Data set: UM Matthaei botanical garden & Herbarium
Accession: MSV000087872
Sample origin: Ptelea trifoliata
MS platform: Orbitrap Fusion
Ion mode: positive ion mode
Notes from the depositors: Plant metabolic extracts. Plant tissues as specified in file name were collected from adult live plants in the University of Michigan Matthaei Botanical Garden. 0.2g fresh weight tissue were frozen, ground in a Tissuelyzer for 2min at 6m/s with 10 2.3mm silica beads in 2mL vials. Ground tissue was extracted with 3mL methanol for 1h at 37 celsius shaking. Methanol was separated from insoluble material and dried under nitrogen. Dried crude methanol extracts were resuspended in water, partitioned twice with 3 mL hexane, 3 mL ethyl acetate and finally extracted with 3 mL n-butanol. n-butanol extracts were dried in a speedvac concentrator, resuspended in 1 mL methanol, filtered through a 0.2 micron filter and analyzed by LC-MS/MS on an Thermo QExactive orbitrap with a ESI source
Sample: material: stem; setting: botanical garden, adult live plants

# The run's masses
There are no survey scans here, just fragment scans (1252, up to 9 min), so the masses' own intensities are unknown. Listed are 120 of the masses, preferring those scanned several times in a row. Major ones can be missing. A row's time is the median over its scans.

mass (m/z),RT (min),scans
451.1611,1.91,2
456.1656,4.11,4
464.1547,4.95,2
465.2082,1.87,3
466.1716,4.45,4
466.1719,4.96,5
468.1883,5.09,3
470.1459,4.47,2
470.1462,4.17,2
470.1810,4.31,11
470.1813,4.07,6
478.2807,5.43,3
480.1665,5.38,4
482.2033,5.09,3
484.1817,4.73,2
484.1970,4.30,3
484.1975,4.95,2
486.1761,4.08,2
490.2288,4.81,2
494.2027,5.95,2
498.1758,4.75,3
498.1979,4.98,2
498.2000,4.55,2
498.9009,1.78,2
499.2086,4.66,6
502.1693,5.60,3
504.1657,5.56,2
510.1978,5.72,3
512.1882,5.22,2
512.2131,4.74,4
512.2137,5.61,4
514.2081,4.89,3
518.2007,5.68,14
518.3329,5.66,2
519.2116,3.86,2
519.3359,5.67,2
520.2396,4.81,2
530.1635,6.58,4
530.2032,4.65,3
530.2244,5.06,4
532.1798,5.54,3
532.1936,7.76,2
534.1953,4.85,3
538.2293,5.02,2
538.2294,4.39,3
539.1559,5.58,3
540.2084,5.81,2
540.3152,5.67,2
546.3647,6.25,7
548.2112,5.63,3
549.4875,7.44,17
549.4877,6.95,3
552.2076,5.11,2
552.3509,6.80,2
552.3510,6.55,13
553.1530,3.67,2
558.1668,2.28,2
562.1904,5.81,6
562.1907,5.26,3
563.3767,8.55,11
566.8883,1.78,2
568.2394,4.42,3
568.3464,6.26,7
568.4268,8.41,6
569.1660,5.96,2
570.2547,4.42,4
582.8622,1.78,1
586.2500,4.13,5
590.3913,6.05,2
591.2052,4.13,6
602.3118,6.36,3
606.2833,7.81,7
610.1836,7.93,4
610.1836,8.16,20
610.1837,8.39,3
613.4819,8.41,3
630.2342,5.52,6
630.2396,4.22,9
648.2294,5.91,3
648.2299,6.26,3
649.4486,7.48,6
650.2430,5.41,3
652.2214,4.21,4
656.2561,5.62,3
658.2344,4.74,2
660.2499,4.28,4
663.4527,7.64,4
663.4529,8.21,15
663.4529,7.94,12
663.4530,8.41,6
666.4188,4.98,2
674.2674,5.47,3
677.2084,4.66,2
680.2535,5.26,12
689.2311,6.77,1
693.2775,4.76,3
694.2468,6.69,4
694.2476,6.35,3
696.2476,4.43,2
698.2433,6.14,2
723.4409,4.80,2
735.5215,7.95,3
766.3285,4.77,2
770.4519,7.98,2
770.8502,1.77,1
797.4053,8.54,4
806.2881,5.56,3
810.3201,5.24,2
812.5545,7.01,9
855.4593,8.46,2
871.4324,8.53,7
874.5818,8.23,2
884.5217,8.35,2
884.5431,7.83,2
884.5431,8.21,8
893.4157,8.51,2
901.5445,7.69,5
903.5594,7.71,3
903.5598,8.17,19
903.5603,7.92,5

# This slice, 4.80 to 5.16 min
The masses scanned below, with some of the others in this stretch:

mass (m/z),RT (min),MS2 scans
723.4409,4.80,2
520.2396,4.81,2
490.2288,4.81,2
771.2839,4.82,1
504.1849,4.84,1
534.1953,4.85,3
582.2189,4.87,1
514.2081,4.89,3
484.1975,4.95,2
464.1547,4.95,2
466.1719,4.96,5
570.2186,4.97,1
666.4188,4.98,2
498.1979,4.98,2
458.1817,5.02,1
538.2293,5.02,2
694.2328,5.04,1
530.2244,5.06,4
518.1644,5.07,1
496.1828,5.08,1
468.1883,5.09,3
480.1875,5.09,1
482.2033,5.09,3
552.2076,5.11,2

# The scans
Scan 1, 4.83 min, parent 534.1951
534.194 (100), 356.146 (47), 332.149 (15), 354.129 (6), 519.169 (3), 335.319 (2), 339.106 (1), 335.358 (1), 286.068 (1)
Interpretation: C24H33NNaO11+; most likely C24H33NO11 as [M+Na]+. No structure assigned. Another ion of the same compound would help confirm this. (p = 0.90).
Peak assignments: 332.149 C18H22NO5+; 356.146 C18H23NNaO5+ loss of C6H10O6; 534.194 C24H33NNaO11+ (precursor)

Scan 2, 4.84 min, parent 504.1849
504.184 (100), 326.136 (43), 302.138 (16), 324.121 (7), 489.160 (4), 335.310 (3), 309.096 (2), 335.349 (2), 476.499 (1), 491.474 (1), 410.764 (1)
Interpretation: C23H31NNaO10+; most likely C23H31NO10 as [M+Na]+. No structure assigned. (p = 0.85).
Peak assignments: 324.121 C17H19NNaO4+ loss of C6H12O6; 326.136 C17H21NNaO4+ loss of C6H10O6; 504.184 C23H31NNaO10+ (precursor)

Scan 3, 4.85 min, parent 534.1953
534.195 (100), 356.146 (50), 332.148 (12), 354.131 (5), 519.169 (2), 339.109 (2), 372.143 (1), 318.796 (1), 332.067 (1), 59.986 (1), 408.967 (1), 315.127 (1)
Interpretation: C24H33NNaO11+; most likely C24H33NO11 as [M+Na]+. No structure assigned. Another ion of the same compound would help confirm this. (p = 0.88).
Peak assignments: 354.131 C18H21NNaO5+ loss of C6H12O6; 356.146 C18H23NNaO5+ loss of C6H10O6; 534.195 C24H33NNaO11+ (precursor)

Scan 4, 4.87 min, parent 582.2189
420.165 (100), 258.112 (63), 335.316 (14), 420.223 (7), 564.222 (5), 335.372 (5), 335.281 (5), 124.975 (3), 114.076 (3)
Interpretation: Ion formula C27H36NO13+; adduct and structure open. This scan alone may not settle the call. (p = 0.90).
Peak assignments: 258.112 C15H16NO3+; 420.165 C21H26NO8+ loss of C6H10O5

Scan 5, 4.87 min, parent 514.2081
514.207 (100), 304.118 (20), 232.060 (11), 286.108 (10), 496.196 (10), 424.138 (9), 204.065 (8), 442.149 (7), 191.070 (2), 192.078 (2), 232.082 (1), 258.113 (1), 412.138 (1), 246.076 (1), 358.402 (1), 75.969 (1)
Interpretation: The ion is best explained as C27H32NO9+.
Peak assignments: 191.070 C11H11O3+; 192.078 C11H12O3+•; 204.065 C11H10NO3+; 232.060 C12H10NO4+; 232.082 C9H14NO6+; 258.113 C15H16NO3+; 286.108 C16H16NO4+; 304.118 C16H18NO5+; 412.138 C22H22NO7+ loss of C5H10O2; 424.138 C23H22NO7+ loss of C4H10O2; 442.149 C23H24NO8+ loss of C4H8O; 496.196 C27H30NO8+ loss of H2O; 514.207 C27H32NO9+ (precursor)

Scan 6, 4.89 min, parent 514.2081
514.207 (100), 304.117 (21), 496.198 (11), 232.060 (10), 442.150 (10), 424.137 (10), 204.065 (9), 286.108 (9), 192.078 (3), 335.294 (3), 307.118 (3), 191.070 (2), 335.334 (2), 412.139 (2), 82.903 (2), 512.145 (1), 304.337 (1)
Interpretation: Formula only (level 4): ion C27H32NO9+; adduct uncertain.
Peak assignments: 191.070 C11H11O3+; 192.078 C11H12O3+•; 204.065 C11H10NO3+; 232.060 C12H10NO4+; 286.108 C16H16NO4+; 304.117 C16H18NO5+; 307.118 C16H19O6+; 412.139 C22H22NO7+ loss of C5H10O2; 442.150 C23H24NO8+ loss of C4H8O; 496.198 C27H30NO8+ loss of H2O; 514.207 C27H32NO9+ (precursor)

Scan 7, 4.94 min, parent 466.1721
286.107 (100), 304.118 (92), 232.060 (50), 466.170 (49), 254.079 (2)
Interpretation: C22H28NO10+; most likely C22H27NO10 as [M+H]+. No structure assigned. (p = 0.96). Likely class: Quinolines and derivatives.
Peak assignments: 232.060 C12H10NO4+; 286.107 C16H16NO4+ loss of C6H12O6; 304.118 C16H18NO5+ loss of C6H10O5; 466.170 C22H28NO10+ (precursor)
Ranked candidates for C22H27NO10 [M+H]+: 13% C=C(C)C(Cc1c(O)nc2c3c(ccc2c1OC)OCO3)OC1OC(CO)C(O)C(O)C1O (in silico); 87% not listed

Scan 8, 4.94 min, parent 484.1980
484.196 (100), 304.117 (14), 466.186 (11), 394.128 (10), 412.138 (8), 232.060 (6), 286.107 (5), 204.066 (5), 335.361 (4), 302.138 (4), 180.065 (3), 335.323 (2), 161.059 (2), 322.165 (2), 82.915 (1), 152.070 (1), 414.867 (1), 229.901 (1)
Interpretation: Tentative formulas, best first: C26H30NO8+ 0.86. If C26H30NO8+: assigned product ions: 466.186 C26H28NO7+, 412.138 C22H22NO7+, 394.128 C22H20NO6+, 322.165 C17H24NO5+, 304.117 C16H18NO5+, 302.138 C17H20NO4+, 286.107 C16H16NO4+, 232.060 C12H10NO4+, 204.066 C11H10NO3+, 180.065 C9H10NO3+, 161.059 C10H9O2+, 152.070 C8H10NO2+. Losses from the precursor: H2O to 466.186.

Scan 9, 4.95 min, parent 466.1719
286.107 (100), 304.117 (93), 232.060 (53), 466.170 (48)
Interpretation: C22H28NO10+; most likely C22H27NO10 as [M+H]+. No structure assigned. (p = 0.96). Likely class: Quinolines and derivatives.
Peak assignments: 232.060 C12H10NO4+; 286.107 C16H16NO4+ loss of C6H12O6; 304.117 C16H18NO5+ loss of C6H10O5; 466.170 C22H28NO10+ (precursor)
Ranked candidates for C22H27NO10 [M+H]+: 13% C=C(C)C(Cc1c(O)nc2c3c(ccc2c1OC)OCO3)OC1OC(CO)C(O)C(O)C1O (in silico); 87% not listed

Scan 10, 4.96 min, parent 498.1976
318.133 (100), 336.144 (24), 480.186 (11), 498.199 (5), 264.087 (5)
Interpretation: C23H32NO11+; most likely C23H31NO11 as [M+H]+. No structure assigned. (p = 0.99).
Peak assignments: 264.087 C13H14NO5+; 318.133 C17H20NO5+ loss of C6H12O6; 336.144 C17H22NO6+ loss of C6H10O5; 480.186 C23H30NO10+ loss of H2O; 498.199 C23H32NO11+ (precursor)

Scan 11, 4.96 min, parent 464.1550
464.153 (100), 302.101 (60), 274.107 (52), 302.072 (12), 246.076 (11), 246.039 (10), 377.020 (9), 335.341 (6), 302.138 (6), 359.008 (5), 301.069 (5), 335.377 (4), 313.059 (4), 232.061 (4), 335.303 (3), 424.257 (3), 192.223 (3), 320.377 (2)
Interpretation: Ion formula probably C22H26NO10+. (p = 0.68).
Peak assignments: 232.061 C12H10NO4+; 246.039 C12H8NO5+; 246.076 C13H12NO4+; 274.107 C15H16NO4+ loss of C7H10O6; 302.101 C16H16NO5+ loss of C6H10O5; 302.138 C17H20NO4+ loss of C5H6O6; 464.153 C22H26NO10+ (precursor)

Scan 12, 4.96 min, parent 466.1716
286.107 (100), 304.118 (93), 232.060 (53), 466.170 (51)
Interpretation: C22H28NO10+; most likely C22H27NO10 as [M+H]+. No structure assigned. (p = 0.96). Likely class: Quinolines and derivatives.
Peak assignments: 232.060 C12H10NO4+; 286.107 C16H16NO4+ loss of C6H12O6; 304.118 C16H18NO5+ loss of C6H10O5; 466.170 C22H28NO10+ (precursor)
Ranked candidates for C22H27NO10 [M+H]+: 13% C=C(C)C(Cc1c(O)nc2c3c(ccc2c1OC)OCO3)OC1OC(CO)C(O)C(O)C1O (in silico); 87% not listed

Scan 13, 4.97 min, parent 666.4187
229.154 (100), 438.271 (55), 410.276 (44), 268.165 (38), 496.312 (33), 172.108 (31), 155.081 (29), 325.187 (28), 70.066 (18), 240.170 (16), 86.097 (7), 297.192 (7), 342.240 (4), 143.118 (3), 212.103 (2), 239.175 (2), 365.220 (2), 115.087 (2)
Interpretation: C32H56N7O8+; most likely C32H55N7O8 as [M+H]+. No structure assigned. (p = 0.99). Likely class: Polypeptides.
Peak assignments: 70.066 C4H8N+; 86.097 C5H12N+; 155.081 C7H11N2O2+; 172.108 C7H14N3O2+; 229.154 C11H21N2O3+; 240.170 C12H22N3O2+; 268.165 C13H22N3O3+; 438.271 C21H36N5O5+; 496.312 C24H42N5O6+ loss of C8H14N2O2

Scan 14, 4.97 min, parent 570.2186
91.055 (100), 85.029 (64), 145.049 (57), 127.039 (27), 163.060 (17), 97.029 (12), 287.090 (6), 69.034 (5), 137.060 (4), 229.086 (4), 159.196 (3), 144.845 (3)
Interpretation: Tentatively O=C(OCc1ccccc1)c1ccccc1OC1OC(COC2OC(CO)C(O)C(O)C2O)C(O)C(O)C1O or a related isomer (C26H32O13, [M+NH4]+). (p = 0.52).
Peak assignments: 69.034 C4H5O+; 85.029 C4H5O2+; 91.055 C7H7+; 97.029 C5H5O2+; 127.039 C6H7O3+; 137.060 C8H9O2+; 145.049 C6H9O4+; 163.060 C6H11O5+
Ranked candidates for C26H32O13 [M+NH4]+: 18% O=C(OCc1ccccc1)c1ccccc1OC1OC(COC2OC(CO)C(O)C(O)C2O)C(O)C(O)C1O; 82% not listed

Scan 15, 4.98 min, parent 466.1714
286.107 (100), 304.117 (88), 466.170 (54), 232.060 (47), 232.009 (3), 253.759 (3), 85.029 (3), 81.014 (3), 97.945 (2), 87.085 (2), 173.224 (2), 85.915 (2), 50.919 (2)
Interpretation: C22H28NO10+; most likely C22H27NO10 as [M+H]+. No structure assigned. (p = 0.96). Likely class: Quinolines and derivatives.
Peak assignments: 232.060 C12H10NO4+; 286.107 C16H16NO4+ loss of C6H12O6; 304.117 C16H18NO5+ loss of C6H10O5; 466.170 C22H28NO10+ (precursor)
Ranked candidates for C22H27NO10 [M+H]+: 13% C=C(C)C(Cc1c(O)nc2c3c(ccc2c1OC)OCO3)OC1OC(CO)C(O)C(O)C1O (in silico); 87% not listed

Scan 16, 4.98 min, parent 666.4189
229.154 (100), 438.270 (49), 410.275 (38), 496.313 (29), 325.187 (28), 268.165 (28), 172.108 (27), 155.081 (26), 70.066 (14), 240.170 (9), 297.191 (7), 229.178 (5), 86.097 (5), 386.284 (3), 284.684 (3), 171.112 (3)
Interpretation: C32H56N7O8+; most likely C32H55N7O8 as [M+H]+. No structure assigned. (p = 0.99). Likely class: Polypeptides.
Peak assignments: 70.066 C4H8N+; 86.097 C5H12N+; 155.081 C7H11N2O2+; 172.108 C7H14N3O2+; 229.154 C11H21N2O3+; 229.178 C9H21N6O+; 268.165 C13H22N3O3+; 438.270 C21H36N5O5+; 496.313 C24H42N5O6+ loss of C8H14N2O2

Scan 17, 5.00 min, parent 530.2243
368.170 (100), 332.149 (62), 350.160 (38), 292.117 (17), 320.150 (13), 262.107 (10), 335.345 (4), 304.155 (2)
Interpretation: C24H36NO12+; most likely C24H35NO12 as [M+H]+. No structure assigned. (p = 0.98).
Peak assignments: 262.107 C14H16NO4+; 292.117 C15H18NO5+; 320.150 C17H22NO5+; 332.149 C18H22NO5+ loss of C6H14O7; 350.160 C18H24NO6+ loss of C6H12O6; 368.170 C18H26NO7+ loss of C6H10O5

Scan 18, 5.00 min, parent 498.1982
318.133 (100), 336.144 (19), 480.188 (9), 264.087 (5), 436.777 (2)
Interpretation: C23H32NO11+; most likely C23H31NO11 as [M+H]+. No structure assigned. (p = 0.99).
Peak assignments: 264.087 C13H14NO5+; 318.133 C17H20NO5+ loss of C6H12O6; 336.144 C17H22NO6+ loss of C6H10O5; 480.188 C23H30NO10+ loss of H2O

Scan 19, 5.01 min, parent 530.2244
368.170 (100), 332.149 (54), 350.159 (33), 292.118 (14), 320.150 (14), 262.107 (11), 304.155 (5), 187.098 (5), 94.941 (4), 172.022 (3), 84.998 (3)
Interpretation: C24H36NO12+; most likely C24H35NO12 as [M+H]+. No structure assigned. (p = 0.98).
Peak assignments: 187.098 C9H15O4+; 262.107 C14H16NO4+; 292.118 C15H18NO5+; 304.155 C17H22NO4+; 320.150 C17H22NO5+; 332.149 C18H22NO5+ loss of C6H14O7; 350.159 C18H24NO6+ loss of C6H12O6; 368.170 C18H26NO7+ loss of C6H10O5

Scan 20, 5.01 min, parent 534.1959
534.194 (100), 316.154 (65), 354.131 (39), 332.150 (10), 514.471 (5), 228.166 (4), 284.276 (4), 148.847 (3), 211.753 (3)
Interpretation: Ion formula probably C24H33NNaO11+. Another ion of the same compound would help confirm this. (p = 0.65).
Peak assignments: 332.150 C18H22NO5+; 354.131 C18H21NNaO5+ loss of C6H12O6; 534.194 C24H33NNaO11+ (precursor)

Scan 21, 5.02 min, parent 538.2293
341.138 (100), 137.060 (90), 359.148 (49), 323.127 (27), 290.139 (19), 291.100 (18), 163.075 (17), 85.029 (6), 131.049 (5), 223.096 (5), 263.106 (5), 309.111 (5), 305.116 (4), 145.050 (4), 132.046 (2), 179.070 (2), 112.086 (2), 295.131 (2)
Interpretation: Tentatively Matairesinoside, COc1cc(CC2COC(=O)C2Cc2ccc(OC3OC(CO)C(O)C(O)C3O)c(OC)c2)ccc1O or a related isomer (C26H32O11, [M+NH4]+). (p = 0.53). Likely class: Lignan glycosides.
Peak assignments: 85.029 C4H5O2+; 131.049 C9H7O+; 137.060 C8H9O2+; 163.075 C10H11O2+; 223.096 C12H15O4+; 263.106 C18H15O2+; 290.139 C16H20NO4+; 341.138 C20H21O5+ loss of C6H15NO6; 359.148 C20H23O6+ loss of C6H13NO5

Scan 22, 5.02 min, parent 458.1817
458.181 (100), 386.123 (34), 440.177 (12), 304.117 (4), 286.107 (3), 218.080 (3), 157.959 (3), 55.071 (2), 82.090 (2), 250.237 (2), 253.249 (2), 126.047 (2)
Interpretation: C24H28NO8+; most likely C24H27NO8 as [M+H]+. No structure assigned. This scan alone may not settle the call. (p = 0.79).
Peak assignments: 218.080 C12H12NO3+; 286.107 C16H16NO4+ loss of C8H12O4; 304.117 C16H18NO5+ loss of C8H10O3; 386.123 C20H20NO7+ loss of C4H8O; 458.181 C24H28NO8+ (precursor)

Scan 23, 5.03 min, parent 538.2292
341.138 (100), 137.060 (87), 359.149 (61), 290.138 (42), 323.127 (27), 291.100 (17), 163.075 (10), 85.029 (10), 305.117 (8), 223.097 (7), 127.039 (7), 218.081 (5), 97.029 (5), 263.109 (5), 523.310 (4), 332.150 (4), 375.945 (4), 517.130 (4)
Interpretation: Ion formula C26H36NO11+; adduct and structure open. (p = 1.00). Likely class: Lignan glycosides.
Peak assignments: 85.029 C4H5O2+; 97.029 C5H5O2+; 127.039 C6H7O3+; 137.060 C8H9O2+; 163.075 C10H11O2+; 218.081 C12H12NO3+; 223.097 C12H15O4+; 290.138 C16H20NO4+; 291.100 C19H15O3+; 332.150 C18H22NO5+; 341.138 C20H21O5+ loss of C6H15NO6; 359.149 C20H23O6+ loss of C6H13NO5

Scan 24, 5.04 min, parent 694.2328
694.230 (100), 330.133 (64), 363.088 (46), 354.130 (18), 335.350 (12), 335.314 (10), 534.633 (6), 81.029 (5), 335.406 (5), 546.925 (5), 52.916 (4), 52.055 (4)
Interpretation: Ion formula C30H41NNaO16+; adduct and structure open. Another ion of the same compound would help confirm this. (p = 0.94).
Peak assignments: 354.130 C18H21NNaO5+; 694.230 C30H41NNaO16+ (precursor)

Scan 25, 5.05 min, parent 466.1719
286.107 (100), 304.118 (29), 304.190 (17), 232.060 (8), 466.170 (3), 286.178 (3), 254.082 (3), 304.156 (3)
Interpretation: C22H28NO10+; most likely C22H27NO10 as [M+H]+. No structure assigned. (p = 0.94).
Peak assignments: 232.060 C12H10NO4+; 286.107 C16H16NO4+ loss of C6H12O6; 304.118 C16H18NO5+ loss of C6H10O5; 304.190 C18H26NO3+ loss of C4H2O7; 466.170 C22H28NO10+ (precursor)
Ranked candidates for C22H27NO10 [M+H]+: 13% C=C(C)C(Cc1c(O)nc2c3c(ccc2c1OC)OCO3)OC1OC(CO)C(O)C(O)C1O (in silico); 87% not listed

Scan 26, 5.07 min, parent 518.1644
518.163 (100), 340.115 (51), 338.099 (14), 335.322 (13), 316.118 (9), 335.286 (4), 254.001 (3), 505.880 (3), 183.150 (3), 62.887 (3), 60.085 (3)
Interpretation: C23H29NNaO11+; most likely C23H29NO11 as [M+Na]+. No structure assigned. (p = 0.92). Likely class: Quinolines and derivatives. Another ion of the same compound would help confirm this.
Peak assignments: 338.099 C17H17NNaO5+ loss of C6H12O6; 340.115 C17H19NNaO5+ loss of C6H10O6; 518.163 C23H29NNaO11+ (precursor)

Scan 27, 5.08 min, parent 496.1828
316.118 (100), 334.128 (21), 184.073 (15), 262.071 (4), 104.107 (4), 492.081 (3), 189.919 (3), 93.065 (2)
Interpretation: Appears at about the same time as scan 26, and together they fit one molecule, C23H29NO11, as [M+Na]+ there and [M+H]+ here. So this ion is probably C23H30NO11+.
Peak assignments: 104.107 C5H14NO+; 262.071 C13H12NO5+; 316.118 C17H18NO5+ loss of C6H12O6; 334.128 C17H20NO6+ loss of C6H10O5

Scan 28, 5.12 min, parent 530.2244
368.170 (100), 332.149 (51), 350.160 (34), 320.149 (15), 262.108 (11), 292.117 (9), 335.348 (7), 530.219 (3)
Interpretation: C24H36NO12+; most likely C24H35NO12 as [M+H]+. No structure assigned. (p = 0.98).
Peak assignments: 262.108 C14H16NO4+; 292.117 C15H18NO5+; 320.149 C17H22NO5+; 332.149 C18H22NO5+ loss of C6H14O7; 350.160 C18H24NO6+ loss of C6H12O6; 368.170 C18H26NO7+ loss of C6H10O5; 530.219 C24H36NO12+ (precursor)

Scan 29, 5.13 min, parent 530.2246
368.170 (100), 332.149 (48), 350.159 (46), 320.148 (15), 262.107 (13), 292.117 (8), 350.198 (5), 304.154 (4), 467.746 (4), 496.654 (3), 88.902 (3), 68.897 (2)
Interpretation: C24H36NO12+; most likely C24H35NO12 as [M+H]+. No structure assigned. (p = 0.98).
Peak assignments: 262.107 C14H16NO4+; 292.117 C15H18NO5+; 320.148 C17H22NO5+; 332.149 C18H22NO5+ loss of C6H14O7; 350.159 C18H24NO6+ loss of C6H12O6; 350.198 C19H28NO5+ loss of C5H8O7; 368.170 C18H26NO7+ loss of C6H10O5

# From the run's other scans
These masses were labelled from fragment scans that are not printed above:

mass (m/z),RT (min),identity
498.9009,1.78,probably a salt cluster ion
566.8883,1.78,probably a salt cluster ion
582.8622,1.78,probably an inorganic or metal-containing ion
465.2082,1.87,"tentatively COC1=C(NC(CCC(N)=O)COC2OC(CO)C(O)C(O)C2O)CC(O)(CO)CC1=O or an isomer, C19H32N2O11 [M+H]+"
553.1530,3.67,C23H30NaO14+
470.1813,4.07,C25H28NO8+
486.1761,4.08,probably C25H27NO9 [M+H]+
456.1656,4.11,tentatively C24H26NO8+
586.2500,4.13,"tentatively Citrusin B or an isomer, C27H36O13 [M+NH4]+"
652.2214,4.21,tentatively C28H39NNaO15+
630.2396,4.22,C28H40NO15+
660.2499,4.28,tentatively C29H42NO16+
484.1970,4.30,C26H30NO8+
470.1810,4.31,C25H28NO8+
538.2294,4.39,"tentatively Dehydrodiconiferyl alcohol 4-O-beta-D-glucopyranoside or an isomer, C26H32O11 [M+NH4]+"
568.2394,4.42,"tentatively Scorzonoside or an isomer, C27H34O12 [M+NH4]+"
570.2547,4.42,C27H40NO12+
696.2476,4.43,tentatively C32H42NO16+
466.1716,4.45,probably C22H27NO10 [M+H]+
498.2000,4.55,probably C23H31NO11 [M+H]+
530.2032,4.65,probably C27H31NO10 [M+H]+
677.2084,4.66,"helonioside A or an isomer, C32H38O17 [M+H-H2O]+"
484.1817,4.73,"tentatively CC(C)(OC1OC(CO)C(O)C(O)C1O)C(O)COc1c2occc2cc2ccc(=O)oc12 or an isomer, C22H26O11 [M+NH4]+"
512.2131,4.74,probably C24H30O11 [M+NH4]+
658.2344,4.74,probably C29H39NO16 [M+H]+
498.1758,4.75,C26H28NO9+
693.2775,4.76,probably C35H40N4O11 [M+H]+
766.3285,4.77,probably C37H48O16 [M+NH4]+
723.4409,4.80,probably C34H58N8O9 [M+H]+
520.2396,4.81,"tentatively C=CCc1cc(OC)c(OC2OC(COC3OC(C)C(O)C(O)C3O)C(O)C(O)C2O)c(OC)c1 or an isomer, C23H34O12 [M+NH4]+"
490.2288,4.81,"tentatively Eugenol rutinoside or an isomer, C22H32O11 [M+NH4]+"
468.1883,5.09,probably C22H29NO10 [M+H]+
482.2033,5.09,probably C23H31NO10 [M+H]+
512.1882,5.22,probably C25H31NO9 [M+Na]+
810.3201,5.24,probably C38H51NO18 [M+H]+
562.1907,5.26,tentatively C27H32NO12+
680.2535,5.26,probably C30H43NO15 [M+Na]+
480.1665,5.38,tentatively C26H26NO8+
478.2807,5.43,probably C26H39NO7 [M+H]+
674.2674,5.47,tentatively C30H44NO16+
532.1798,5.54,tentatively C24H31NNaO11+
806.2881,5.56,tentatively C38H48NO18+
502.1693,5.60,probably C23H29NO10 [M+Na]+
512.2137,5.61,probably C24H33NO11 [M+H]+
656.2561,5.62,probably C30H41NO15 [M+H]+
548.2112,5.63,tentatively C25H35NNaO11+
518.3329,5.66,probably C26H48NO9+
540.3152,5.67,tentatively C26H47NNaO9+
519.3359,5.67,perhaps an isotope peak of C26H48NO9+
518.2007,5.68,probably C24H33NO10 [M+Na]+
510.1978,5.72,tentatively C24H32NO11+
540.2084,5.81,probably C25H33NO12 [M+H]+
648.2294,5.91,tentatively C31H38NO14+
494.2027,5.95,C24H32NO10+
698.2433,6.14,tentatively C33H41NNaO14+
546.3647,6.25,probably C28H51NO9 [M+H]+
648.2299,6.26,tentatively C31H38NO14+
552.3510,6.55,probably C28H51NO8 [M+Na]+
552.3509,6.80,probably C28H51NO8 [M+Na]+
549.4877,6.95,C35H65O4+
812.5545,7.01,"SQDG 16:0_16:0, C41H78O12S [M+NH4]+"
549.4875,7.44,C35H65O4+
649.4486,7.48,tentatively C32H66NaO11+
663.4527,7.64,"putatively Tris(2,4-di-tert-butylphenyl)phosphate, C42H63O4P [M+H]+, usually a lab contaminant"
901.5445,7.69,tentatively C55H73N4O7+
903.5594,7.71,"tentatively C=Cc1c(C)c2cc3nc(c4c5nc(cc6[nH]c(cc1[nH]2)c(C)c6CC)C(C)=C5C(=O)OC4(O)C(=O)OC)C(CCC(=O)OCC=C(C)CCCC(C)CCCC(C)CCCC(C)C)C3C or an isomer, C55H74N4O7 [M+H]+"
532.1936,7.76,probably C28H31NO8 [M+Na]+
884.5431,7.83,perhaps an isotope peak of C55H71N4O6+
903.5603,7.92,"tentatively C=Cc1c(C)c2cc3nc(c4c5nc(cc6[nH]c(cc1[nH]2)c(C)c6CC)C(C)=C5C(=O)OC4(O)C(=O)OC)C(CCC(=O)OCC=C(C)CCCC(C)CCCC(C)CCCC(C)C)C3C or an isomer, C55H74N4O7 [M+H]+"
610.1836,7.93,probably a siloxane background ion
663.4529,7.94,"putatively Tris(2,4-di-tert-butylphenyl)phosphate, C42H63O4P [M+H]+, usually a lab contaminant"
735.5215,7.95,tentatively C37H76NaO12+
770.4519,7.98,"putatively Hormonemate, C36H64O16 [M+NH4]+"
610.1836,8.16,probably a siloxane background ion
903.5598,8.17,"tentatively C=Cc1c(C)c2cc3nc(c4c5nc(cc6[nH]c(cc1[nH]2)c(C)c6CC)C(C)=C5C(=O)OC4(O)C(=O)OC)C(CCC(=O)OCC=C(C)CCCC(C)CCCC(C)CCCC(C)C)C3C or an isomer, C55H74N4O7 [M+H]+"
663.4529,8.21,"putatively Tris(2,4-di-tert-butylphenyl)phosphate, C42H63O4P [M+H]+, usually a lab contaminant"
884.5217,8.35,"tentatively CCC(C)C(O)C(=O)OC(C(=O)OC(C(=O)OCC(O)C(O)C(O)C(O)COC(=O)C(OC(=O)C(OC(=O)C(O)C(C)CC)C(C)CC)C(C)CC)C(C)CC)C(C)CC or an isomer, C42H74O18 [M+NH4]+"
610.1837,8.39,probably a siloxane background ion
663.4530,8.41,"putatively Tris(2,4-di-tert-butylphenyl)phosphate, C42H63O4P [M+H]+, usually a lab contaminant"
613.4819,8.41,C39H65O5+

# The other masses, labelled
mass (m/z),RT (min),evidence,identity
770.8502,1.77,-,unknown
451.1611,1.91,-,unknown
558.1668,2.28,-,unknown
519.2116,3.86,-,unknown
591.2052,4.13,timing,probably [M+Na]+ of the molecule that gives 586.2500 (tentatively Citrusin B or an isomer)
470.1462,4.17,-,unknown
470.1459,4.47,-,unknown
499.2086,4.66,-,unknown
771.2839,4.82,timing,probably [M+Na]+ of the molecule that gives 766.3285 (C37H48O16)
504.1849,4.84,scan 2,probably C23H31NO10 [M+Na]+
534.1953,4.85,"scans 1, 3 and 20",probably C24H33NO11 [M+Na]+
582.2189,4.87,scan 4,probably C27H36NO13+
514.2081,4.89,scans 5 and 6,C27H32NO9+
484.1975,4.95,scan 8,unknown
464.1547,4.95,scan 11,tentatively C22H26NO10+
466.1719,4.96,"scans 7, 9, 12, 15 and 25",probably C22H27NO10 [M+H]+
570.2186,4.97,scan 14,"tentatively O=C(OCc1ccccc1)c1ccccc1OC1OC(COC2OC(CO)C(O)C(O)C2O)C(O)C(O)C1O or an isomer, C26H32O13 [M+NH4]+"
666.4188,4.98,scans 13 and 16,probably C32H55N7O8 [M+H]+
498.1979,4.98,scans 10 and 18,probably C23H31NO11 [M+H]+
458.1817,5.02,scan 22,probably C24H27NO8 [M+H]+
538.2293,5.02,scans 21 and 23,"tentatively Matairesinoside or an isomer, C26H32O11 [M+NH4]+"
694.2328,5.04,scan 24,probably C30H41NNaO16+
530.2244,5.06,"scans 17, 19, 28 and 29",probably C24H35NO12 [M+H]+
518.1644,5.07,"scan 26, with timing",probably [M+Na]+ of the molecule that gives 496.1828 (C23H29NO11)
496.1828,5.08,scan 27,probably C23H29NO11 [M+H]+
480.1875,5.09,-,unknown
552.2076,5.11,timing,probably [M+Na]+ of the molecule that gives 530.2244 (C24H35NO12)
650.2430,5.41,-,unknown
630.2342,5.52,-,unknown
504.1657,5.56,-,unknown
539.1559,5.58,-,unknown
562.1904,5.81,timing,probably [M+Na]+ of the molecule that gives 540.2084 (C25H33NO12)
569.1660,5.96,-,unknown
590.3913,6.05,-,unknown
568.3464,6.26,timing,probably [M+Na]+ of the molecule that gives 546.3647 (C28H51NO9)
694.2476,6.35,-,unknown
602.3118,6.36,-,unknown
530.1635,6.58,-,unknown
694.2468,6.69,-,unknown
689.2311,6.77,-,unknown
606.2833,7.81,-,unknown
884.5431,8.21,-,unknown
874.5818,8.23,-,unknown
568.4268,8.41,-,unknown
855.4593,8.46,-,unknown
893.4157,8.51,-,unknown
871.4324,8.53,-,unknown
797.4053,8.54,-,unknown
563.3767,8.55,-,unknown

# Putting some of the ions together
- At 4.13 min, 2 masses probably come from one molecule, tentatively Citrusin B or an isomer (C27H36O13): 586.2500 [M+NH4]+ and 591.2052 [M+Na]+.
- At 4.77 min, 2 masses probably come from one molecule, C37H48O16: 766.3285 [M+NH4]+ and 771.2839 [M+Na]+.
- At 5.06 min, 2 masses probably come from one molecule, C24H35NO12: 530.2244 [M+H]+ and 552.2076 [M+Na]+.
- At 5.08 min, 2 masses probably come from one molecule, C23H29NO11: 496.1828 [M+H]+ and 518.1644 [M+Na]+.
- At 5.81 min, 2 masses probably come from one molecule, C25H33NO12: 540.2084 [M+H]+ and 562.1904 [M+Na]+.
- At 6.25 min, 2 masses probably come from one molecule, C28H51NO9: 546.3647 [M+H]+ and 568.3464 [M+Na]+.